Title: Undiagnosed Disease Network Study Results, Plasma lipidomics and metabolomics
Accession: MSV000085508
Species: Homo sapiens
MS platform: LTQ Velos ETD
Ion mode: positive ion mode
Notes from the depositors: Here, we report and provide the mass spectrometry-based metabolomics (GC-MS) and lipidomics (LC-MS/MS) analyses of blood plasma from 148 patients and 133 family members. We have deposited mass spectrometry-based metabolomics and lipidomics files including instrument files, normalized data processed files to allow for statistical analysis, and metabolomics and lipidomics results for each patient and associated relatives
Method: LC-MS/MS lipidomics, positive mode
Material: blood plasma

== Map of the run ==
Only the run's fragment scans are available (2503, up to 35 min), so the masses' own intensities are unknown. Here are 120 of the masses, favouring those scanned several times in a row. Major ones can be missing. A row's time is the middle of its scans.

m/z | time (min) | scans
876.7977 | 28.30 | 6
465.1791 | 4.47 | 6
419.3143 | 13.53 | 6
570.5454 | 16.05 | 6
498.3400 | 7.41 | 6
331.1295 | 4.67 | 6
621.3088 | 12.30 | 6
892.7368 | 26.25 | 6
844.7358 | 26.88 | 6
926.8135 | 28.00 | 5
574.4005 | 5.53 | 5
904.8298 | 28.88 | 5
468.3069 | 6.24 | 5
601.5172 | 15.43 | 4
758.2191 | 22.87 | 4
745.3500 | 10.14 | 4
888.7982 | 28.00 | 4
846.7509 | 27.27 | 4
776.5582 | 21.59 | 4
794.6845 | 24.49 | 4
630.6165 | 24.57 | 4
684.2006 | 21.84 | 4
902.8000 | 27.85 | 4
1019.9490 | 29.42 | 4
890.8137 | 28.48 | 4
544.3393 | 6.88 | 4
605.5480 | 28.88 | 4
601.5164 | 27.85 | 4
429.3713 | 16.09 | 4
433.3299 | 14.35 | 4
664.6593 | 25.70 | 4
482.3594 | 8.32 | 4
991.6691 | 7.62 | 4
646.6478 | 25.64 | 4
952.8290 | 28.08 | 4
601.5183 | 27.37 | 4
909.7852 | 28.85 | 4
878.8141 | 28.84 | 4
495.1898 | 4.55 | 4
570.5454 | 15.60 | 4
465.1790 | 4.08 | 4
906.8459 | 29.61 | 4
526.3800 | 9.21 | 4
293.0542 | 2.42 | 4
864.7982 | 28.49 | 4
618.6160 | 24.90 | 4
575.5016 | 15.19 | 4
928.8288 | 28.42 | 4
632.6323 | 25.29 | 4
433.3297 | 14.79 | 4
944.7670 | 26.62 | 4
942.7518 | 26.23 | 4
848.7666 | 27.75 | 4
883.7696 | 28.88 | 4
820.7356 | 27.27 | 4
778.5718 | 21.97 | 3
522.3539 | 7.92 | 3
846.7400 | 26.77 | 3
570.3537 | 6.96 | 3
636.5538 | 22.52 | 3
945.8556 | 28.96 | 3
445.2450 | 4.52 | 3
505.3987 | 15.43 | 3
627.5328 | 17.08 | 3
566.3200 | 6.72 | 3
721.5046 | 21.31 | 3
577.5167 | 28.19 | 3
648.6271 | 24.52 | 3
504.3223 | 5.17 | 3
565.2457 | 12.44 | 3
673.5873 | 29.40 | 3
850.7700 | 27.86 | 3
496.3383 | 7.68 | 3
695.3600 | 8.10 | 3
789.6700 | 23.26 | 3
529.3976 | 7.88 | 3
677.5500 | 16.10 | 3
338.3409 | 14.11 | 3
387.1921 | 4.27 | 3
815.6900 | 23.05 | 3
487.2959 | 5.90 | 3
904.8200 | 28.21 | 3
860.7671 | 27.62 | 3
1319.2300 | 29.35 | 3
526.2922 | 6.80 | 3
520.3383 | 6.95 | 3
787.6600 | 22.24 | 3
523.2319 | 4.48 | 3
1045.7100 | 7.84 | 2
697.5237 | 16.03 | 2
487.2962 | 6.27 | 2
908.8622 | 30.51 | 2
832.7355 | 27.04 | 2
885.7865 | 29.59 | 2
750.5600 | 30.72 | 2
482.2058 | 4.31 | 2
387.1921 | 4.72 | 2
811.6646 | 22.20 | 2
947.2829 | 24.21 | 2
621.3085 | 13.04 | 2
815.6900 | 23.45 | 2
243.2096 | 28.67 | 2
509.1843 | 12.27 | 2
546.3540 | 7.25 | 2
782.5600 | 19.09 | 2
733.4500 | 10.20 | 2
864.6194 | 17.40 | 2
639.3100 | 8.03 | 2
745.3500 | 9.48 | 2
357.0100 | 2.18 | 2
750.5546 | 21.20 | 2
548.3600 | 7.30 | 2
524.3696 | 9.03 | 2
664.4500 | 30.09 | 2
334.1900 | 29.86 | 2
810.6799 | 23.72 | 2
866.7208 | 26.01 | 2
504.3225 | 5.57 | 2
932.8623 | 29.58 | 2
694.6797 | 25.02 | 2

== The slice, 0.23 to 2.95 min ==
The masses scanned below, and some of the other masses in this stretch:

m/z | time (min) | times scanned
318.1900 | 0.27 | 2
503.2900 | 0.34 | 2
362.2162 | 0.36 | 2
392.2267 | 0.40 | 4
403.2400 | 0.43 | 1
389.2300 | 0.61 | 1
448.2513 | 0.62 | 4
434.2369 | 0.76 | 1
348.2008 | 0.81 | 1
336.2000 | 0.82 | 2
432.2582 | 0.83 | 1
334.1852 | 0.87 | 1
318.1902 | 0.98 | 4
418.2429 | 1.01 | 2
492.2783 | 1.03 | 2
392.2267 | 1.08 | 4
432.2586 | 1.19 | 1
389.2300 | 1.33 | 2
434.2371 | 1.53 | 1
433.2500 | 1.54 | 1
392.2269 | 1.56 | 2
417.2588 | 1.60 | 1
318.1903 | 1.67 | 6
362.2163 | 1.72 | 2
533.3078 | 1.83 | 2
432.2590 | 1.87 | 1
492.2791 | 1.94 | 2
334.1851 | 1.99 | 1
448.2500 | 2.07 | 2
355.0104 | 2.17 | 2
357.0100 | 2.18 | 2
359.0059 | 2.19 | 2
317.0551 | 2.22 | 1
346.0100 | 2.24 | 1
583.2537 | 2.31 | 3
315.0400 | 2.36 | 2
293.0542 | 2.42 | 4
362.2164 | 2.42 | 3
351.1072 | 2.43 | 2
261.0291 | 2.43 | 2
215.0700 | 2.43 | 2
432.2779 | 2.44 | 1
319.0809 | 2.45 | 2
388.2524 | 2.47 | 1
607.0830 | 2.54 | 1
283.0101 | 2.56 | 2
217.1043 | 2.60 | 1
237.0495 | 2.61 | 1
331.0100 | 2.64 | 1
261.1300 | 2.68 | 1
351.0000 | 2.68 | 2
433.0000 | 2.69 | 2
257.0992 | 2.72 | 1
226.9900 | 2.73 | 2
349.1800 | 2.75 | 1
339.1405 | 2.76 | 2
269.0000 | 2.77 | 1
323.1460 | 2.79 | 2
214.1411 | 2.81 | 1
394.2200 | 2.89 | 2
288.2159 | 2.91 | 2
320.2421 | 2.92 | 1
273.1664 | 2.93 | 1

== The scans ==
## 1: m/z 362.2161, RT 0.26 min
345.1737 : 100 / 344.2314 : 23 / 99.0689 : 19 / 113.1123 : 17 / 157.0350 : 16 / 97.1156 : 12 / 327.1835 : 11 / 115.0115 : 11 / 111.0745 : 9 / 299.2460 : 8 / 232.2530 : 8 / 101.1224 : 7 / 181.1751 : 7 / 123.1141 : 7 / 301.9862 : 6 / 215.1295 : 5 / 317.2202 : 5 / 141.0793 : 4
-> The ion is C17H32NO7+. This scan alone may not settle the call. Much of the strong signal is not assigned to this ion.

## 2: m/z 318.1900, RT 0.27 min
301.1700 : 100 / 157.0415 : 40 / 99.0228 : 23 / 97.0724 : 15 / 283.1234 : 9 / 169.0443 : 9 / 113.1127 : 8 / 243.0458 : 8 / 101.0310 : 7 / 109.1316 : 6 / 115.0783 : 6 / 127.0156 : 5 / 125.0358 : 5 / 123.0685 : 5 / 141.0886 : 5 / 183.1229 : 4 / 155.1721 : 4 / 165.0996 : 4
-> The ion is C15H28NO6+. This scan alone may not settle the call. Much of the strong signal is not assigned to this ion.

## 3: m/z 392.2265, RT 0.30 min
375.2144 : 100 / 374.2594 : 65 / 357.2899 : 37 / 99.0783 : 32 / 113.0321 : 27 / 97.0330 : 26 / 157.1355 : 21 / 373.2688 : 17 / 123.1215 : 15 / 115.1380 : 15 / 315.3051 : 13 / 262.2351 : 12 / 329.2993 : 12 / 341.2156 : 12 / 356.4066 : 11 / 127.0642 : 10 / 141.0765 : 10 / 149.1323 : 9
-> By mass alone: 149.1323 C11H17+, 141.0765 C5H9N4O+. No confident formula. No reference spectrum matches.

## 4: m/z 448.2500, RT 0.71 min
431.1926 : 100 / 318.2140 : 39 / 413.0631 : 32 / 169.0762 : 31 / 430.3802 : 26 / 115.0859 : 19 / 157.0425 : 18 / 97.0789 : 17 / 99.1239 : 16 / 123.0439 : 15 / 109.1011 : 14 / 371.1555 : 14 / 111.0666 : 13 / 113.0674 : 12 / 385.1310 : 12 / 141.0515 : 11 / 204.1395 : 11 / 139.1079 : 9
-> By mass alone: 169.0762 C11H9N2+, 123.0439 C7H7O2+, 115.0859 C5H11N2O+, 109.1011 C8H13+. No confident formula. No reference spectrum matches.

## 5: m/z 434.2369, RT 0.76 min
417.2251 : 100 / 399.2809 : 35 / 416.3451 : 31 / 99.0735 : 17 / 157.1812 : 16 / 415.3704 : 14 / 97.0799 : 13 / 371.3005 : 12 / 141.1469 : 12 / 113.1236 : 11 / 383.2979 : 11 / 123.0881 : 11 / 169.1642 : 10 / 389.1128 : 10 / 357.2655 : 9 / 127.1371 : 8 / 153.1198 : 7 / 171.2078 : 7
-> Best ion formula, uncertain: C20H36NO9+. This scan alone may not settle the call. Much of the strong signal is not assigned to this ion.

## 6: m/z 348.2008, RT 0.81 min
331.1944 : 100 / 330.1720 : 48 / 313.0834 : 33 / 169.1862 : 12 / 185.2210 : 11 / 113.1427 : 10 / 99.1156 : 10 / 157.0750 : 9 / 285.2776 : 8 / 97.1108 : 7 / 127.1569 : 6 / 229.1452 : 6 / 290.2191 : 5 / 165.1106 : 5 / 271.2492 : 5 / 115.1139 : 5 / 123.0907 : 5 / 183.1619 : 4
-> Best ion formula, uncertain: C16H30NO7+. This scan alone may not settle the call. Much of the strong signal is not assigned to this ion.

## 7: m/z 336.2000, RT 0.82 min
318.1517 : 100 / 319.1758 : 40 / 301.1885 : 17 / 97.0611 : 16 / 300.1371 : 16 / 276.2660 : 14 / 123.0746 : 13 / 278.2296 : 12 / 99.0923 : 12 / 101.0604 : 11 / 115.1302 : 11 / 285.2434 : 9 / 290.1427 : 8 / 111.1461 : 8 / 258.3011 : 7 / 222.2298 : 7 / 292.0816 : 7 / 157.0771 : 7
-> Best ion formula, uncertain: C15H30NO7+. The call may need more than this one scan. Much of the strong signal is not assigned to this ion.

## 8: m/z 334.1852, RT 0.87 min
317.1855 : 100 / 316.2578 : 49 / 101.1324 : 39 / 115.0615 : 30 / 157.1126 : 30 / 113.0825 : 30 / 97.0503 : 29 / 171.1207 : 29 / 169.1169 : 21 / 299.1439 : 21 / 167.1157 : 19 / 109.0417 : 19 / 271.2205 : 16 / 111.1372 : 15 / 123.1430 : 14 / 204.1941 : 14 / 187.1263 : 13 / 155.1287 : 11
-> By mass alone: 155.1287 C7H15N4+, 101.1324 C7H17+, 97.0503 C3H5N4+. No confident formula. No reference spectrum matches.

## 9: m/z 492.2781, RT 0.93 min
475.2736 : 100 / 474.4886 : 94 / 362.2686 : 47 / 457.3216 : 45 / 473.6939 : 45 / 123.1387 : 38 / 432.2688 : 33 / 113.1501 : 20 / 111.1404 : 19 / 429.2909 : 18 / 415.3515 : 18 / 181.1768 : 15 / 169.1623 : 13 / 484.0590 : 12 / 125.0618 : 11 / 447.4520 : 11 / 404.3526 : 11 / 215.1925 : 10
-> Best ion formula, uncertain: C23H42NO10+. This scan alone may not settle the call.

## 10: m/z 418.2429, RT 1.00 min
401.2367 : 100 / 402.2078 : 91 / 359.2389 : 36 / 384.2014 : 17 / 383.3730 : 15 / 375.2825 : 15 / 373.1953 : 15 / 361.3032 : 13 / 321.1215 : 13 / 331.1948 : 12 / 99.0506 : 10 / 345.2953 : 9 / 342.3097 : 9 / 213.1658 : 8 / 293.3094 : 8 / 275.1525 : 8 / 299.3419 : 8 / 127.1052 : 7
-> Best ion formula, uncertain: C20H36NO8+. This scan alone may not settle the call. Much of the strong signal is not assigned to this ion.

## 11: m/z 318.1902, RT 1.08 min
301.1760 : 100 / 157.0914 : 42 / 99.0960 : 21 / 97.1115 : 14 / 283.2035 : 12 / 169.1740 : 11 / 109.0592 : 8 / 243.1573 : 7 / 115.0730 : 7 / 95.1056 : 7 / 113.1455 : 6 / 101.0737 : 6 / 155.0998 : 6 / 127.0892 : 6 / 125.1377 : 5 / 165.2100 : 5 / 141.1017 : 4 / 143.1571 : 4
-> The ion is C15H28NO6+. This scan alone may not settle the call. Much of the strong signal is not assigned to this ion.

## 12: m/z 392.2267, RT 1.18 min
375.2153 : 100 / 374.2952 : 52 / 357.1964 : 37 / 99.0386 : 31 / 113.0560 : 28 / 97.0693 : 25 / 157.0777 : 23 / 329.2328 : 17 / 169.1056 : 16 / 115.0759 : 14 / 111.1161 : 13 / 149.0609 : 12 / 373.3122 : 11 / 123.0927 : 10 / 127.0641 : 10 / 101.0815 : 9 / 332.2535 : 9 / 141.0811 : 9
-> By mass alone: 111.1161 C8H15+, 101.0815 C3H9N4+. No confident formula. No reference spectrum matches.

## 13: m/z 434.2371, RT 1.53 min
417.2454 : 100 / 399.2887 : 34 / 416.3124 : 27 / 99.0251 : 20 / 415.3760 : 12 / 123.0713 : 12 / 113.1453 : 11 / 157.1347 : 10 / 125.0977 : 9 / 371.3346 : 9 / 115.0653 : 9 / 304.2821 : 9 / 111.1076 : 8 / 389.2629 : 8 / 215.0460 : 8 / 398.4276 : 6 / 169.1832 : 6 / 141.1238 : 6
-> Best ion formula, uncertain: C20H36NO9+. This scan alone may not settle the call. Much of the strong signal is not assigned to this ion.

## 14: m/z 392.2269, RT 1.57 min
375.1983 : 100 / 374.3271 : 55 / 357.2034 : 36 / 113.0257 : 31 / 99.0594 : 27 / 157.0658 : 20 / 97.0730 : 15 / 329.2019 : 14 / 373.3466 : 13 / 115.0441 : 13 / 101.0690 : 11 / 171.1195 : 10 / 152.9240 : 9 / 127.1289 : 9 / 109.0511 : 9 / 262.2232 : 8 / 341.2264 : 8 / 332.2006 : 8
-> Best ion formula, uncertain: C19H30N5O4+. This scan alone may not settle the call.

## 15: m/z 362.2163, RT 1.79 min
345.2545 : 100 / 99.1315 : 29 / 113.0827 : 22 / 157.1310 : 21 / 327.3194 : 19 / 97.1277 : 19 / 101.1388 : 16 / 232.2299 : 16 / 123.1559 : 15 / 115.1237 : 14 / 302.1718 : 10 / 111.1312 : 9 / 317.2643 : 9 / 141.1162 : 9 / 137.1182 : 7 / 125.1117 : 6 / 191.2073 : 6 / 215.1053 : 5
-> The ion is C17H32NO7+. This scan alone may not settle the call. Much of the strong signal is not assigned to this ion.

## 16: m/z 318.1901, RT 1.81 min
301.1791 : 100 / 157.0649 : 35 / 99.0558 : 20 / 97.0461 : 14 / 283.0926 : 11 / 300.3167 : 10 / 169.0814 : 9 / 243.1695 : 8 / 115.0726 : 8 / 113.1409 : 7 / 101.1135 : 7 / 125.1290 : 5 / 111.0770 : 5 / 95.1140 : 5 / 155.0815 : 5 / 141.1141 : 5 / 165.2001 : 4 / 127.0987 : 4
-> The ion is C15H28NO6+. This scan alone may not settle the call. Much of the strong signal is not assigned to this ion.

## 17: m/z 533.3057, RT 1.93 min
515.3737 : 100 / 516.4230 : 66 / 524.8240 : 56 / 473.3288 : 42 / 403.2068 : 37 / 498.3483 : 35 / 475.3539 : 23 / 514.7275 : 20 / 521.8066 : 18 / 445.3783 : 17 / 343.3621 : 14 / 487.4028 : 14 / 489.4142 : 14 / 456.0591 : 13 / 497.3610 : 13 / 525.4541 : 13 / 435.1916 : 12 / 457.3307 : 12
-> Best ion formula, uncertain: C28H46NaO8+. This scan alone may not settle the call. Much of the strong signal is not assigned to this ion.

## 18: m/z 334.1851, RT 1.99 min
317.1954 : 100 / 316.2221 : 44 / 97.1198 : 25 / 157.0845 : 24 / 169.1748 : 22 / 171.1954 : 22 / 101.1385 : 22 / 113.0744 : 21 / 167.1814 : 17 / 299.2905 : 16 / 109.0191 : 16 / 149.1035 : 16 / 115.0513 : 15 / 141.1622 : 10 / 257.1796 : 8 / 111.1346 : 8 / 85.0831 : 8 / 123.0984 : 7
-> Best ion formula, uncertain: C15H28NO7+. This scan alone may not settle the call. Much of the strong signal is not assigned to this ion.

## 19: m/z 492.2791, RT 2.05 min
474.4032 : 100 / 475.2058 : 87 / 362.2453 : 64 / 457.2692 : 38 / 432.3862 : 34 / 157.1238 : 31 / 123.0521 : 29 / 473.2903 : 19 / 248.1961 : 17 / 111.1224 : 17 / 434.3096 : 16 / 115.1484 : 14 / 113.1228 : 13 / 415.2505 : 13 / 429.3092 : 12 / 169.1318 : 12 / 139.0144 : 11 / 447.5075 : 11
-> The ion is C23H42NO10+. This scan alone may not settle the call.

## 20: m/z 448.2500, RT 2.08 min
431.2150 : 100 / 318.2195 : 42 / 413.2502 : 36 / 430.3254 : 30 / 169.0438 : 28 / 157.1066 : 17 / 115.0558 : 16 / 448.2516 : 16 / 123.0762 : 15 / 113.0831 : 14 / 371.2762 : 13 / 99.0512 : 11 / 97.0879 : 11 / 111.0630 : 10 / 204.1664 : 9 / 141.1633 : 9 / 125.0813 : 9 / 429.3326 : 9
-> By mass alone: 141.1633 C10H21+, 125.0813 C5H9N4+. No confident formula. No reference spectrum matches.

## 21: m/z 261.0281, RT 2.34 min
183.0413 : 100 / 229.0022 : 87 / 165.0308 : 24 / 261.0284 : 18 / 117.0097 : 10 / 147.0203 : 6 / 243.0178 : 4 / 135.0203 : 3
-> Reads as metal adduct ion.

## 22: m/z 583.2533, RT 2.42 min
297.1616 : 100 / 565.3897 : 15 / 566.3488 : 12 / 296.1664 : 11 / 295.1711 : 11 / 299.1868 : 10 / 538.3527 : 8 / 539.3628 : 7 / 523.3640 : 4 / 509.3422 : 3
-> Best ion formula, uncertain: C33H35N4O6+. This scan alone may not settle the call.

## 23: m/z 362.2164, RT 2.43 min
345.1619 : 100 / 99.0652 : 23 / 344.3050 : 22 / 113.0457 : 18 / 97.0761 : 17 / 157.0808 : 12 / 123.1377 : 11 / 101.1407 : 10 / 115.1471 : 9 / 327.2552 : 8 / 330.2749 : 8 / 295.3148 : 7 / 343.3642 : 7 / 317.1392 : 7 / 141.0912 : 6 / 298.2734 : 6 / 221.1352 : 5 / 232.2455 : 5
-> The ion is C17H32NO7+. This scan alone may not settle the call.

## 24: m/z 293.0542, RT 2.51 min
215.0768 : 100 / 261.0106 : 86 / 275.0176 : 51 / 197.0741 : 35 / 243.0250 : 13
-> Reads as inorganic or metal-containing ion. This scan alone may not settle the call.

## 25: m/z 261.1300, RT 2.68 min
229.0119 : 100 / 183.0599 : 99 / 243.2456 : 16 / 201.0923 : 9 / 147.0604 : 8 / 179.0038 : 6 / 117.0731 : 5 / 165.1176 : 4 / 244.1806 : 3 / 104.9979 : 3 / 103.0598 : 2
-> The ion is C10H22NaO6+. This ion alone may not settle the call. Much of the strong signal is not assigned to this ion.

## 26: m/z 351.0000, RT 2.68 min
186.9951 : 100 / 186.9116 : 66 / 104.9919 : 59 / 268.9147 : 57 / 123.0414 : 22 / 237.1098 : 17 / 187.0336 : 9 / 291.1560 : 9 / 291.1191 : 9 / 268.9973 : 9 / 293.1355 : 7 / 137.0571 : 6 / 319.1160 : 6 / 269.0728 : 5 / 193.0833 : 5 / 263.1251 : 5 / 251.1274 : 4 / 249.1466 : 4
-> Likely salt cluster ion: C8H12O8Na5+. This scan alone may not settle the call.

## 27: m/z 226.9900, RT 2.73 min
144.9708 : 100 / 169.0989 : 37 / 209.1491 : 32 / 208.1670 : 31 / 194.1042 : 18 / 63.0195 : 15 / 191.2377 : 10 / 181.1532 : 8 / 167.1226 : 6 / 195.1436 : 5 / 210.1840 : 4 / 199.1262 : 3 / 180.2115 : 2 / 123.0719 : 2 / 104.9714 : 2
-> Reads as inorganic or metal-containing ion. This scan alone may not settle the call.

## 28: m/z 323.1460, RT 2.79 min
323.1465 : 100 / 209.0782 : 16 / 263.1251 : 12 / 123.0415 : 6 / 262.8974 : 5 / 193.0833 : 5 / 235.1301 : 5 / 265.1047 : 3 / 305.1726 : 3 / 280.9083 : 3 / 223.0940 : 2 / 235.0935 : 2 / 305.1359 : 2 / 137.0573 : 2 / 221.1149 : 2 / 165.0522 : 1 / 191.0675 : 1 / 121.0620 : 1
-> C15H24NaO6+; most likely C15H24O6 as [M+Na]+. No structure assigned.
Annotated peaks:
- 121.0620: C6H10NaO+
- 123.0415: C5H8NaO2+
- 137.0573: C6H10NaO2+ (loss of C9H14O4)
- 165.0522: C7H10NaO3+ (loss of C8H14O3)
- 191.0675: C9H12NaO3+ (loss of C6H12O3)
- 193.0833: C9H14NaO3+ (loss of C6H10O3)
- 209.0782: C9H14NaO4+ (loss of C6H10O2)
- 221.1149: C11H18NaO3+ (loss of C4H6O3)
- 223.0940: C10H16NaO4+ (loss of C5H8O2)
- 235.0935: C11H16NaO4+ (loss of C4H8O2)
- 235.1301: C12H20NaO3+ (loss of C3H4O3)
- 263.1251: C13H20NaO4+ (loss of C2H4O2)
- 265.1047: C12H18NaO5+ (loss of C3H6O)
- 305.1359: C15H22NaO5+ (loss of H2O)
- 323.1465: C15H24NaO6+ precursor

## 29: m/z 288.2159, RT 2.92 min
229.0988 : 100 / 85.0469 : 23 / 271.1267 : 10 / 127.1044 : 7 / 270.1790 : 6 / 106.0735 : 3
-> Best ion formula, uncertain: C15H30NO4+. Much of the strong signal is not assigned to this ion.

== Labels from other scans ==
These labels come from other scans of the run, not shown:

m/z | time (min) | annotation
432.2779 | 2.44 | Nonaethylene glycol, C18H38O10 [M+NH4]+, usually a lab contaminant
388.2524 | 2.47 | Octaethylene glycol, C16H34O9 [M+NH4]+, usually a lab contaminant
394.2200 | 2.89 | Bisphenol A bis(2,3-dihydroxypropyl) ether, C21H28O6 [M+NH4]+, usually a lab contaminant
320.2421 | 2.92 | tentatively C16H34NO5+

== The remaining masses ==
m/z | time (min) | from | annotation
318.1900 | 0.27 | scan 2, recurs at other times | probably C15H28NO6+ (the spectrum may be mixed) (perhaps background, or a peak's tail)
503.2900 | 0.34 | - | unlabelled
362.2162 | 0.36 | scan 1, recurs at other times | probably C17H32NO7+ (the spectrum may be mixed) (perhaps background, or a peak's tail)
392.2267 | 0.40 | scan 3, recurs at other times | unlabelled (perhaps background, or a peak's tail)
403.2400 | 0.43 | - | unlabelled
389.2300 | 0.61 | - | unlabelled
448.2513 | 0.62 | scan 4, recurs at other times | unlabelled (perhaps background, or a peak's tail)
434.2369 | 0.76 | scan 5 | tentatively C20H36NO9+ (the spectrum may be mixed)
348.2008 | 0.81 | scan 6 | tentatively C16H30NO7+ (the spectrum may be mixed)
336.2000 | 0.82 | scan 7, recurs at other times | tentatively C15H30NO7+ (the spectrum may be mixed) (perhaps background, or a peak's tail)
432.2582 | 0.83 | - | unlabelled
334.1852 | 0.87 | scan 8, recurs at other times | unlabelled (perhaps background, or a peak's tail)
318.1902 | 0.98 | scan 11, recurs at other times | probably C15H28NO6+ (the spectrum may be mixed) (perhaps background, or a peak's tail)
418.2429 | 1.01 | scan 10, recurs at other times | tentatively C20H36NO8+ (the spectrum may be mixed) (perhaps background, or a peak's tail)
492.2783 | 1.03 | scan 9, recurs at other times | tentatively C23H42NO10+ (perhaps background, or a peak's tail)
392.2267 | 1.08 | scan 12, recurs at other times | unlabelled (perhaps background, or a peak's tail)
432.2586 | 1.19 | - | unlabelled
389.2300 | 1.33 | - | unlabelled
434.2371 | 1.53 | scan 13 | tentatively C20H36NO9+ (the spectrum may be mixed)
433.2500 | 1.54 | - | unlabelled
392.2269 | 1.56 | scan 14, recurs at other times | tentatively C19H30N5O4+ (perhaps background, or a peak's tail)
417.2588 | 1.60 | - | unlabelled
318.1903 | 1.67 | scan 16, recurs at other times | probably C15H28NO6+ (the spectrum may be mixed) (perhaps background, or a peak's tail)
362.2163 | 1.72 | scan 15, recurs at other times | probably C17H32NO7+ (the spectrum may be mixed) (perhaps background, or a peak's tail)
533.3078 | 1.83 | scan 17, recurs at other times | tentatively C28H46NaO8+ (the spectrum may be mixed) (perhaps background, or a peak's tail)
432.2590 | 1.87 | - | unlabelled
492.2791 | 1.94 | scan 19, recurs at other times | probably C23H42NO10+ (perhaps background, or a peak's tail)
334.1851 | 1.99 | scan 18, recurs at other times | tentatively C15H28NO7+ (the spectrum may be mixed) (perhaps background, or a peak's tail)
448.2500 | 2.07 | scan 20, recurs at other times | unlabelled (perhaps background, or a peak's tail)
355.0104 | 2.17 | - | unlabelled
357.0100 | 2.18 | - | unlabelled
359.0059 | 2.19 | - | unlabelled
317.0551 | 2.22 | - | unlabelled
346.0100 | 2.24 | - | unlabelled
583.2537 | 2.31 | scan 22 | tentatively C33H35N4O6+
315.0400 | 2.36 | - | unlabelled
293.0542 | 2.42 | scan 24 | probably an inorganic or metal-containing ion
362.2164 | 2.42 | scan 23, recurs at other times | probably C17H32NO7+ (perhaps background, or a peak's tail)
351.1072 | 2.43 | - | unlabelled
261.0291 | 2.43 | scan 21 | probably a metal adduct ion
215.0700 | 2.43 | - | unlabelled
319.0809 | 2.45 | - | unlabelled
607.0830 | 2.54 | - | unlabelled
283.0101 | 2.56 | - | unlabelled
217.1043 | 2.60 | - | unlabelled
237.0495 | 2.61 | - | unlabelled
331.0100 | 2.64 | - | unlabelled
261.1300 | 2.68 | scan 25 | probably C10H22NaO6+ (the spectrum may be mixed)
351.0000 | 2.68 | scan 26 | probably a salt cluster ion
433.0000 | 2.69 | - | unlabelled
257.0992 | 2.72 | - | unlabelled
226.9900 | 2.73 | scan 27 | probably an inorganic or metal-containing ion
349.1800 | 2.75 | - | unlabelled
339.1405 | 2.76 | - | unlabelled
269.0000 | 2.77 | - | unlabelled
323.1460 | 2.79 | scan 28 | probably C15H24O6 [M+Na]+
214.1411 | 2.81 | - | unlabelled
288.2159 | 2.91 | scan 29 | tentatively C15H30NO4+ (the spectrum may be mixed)
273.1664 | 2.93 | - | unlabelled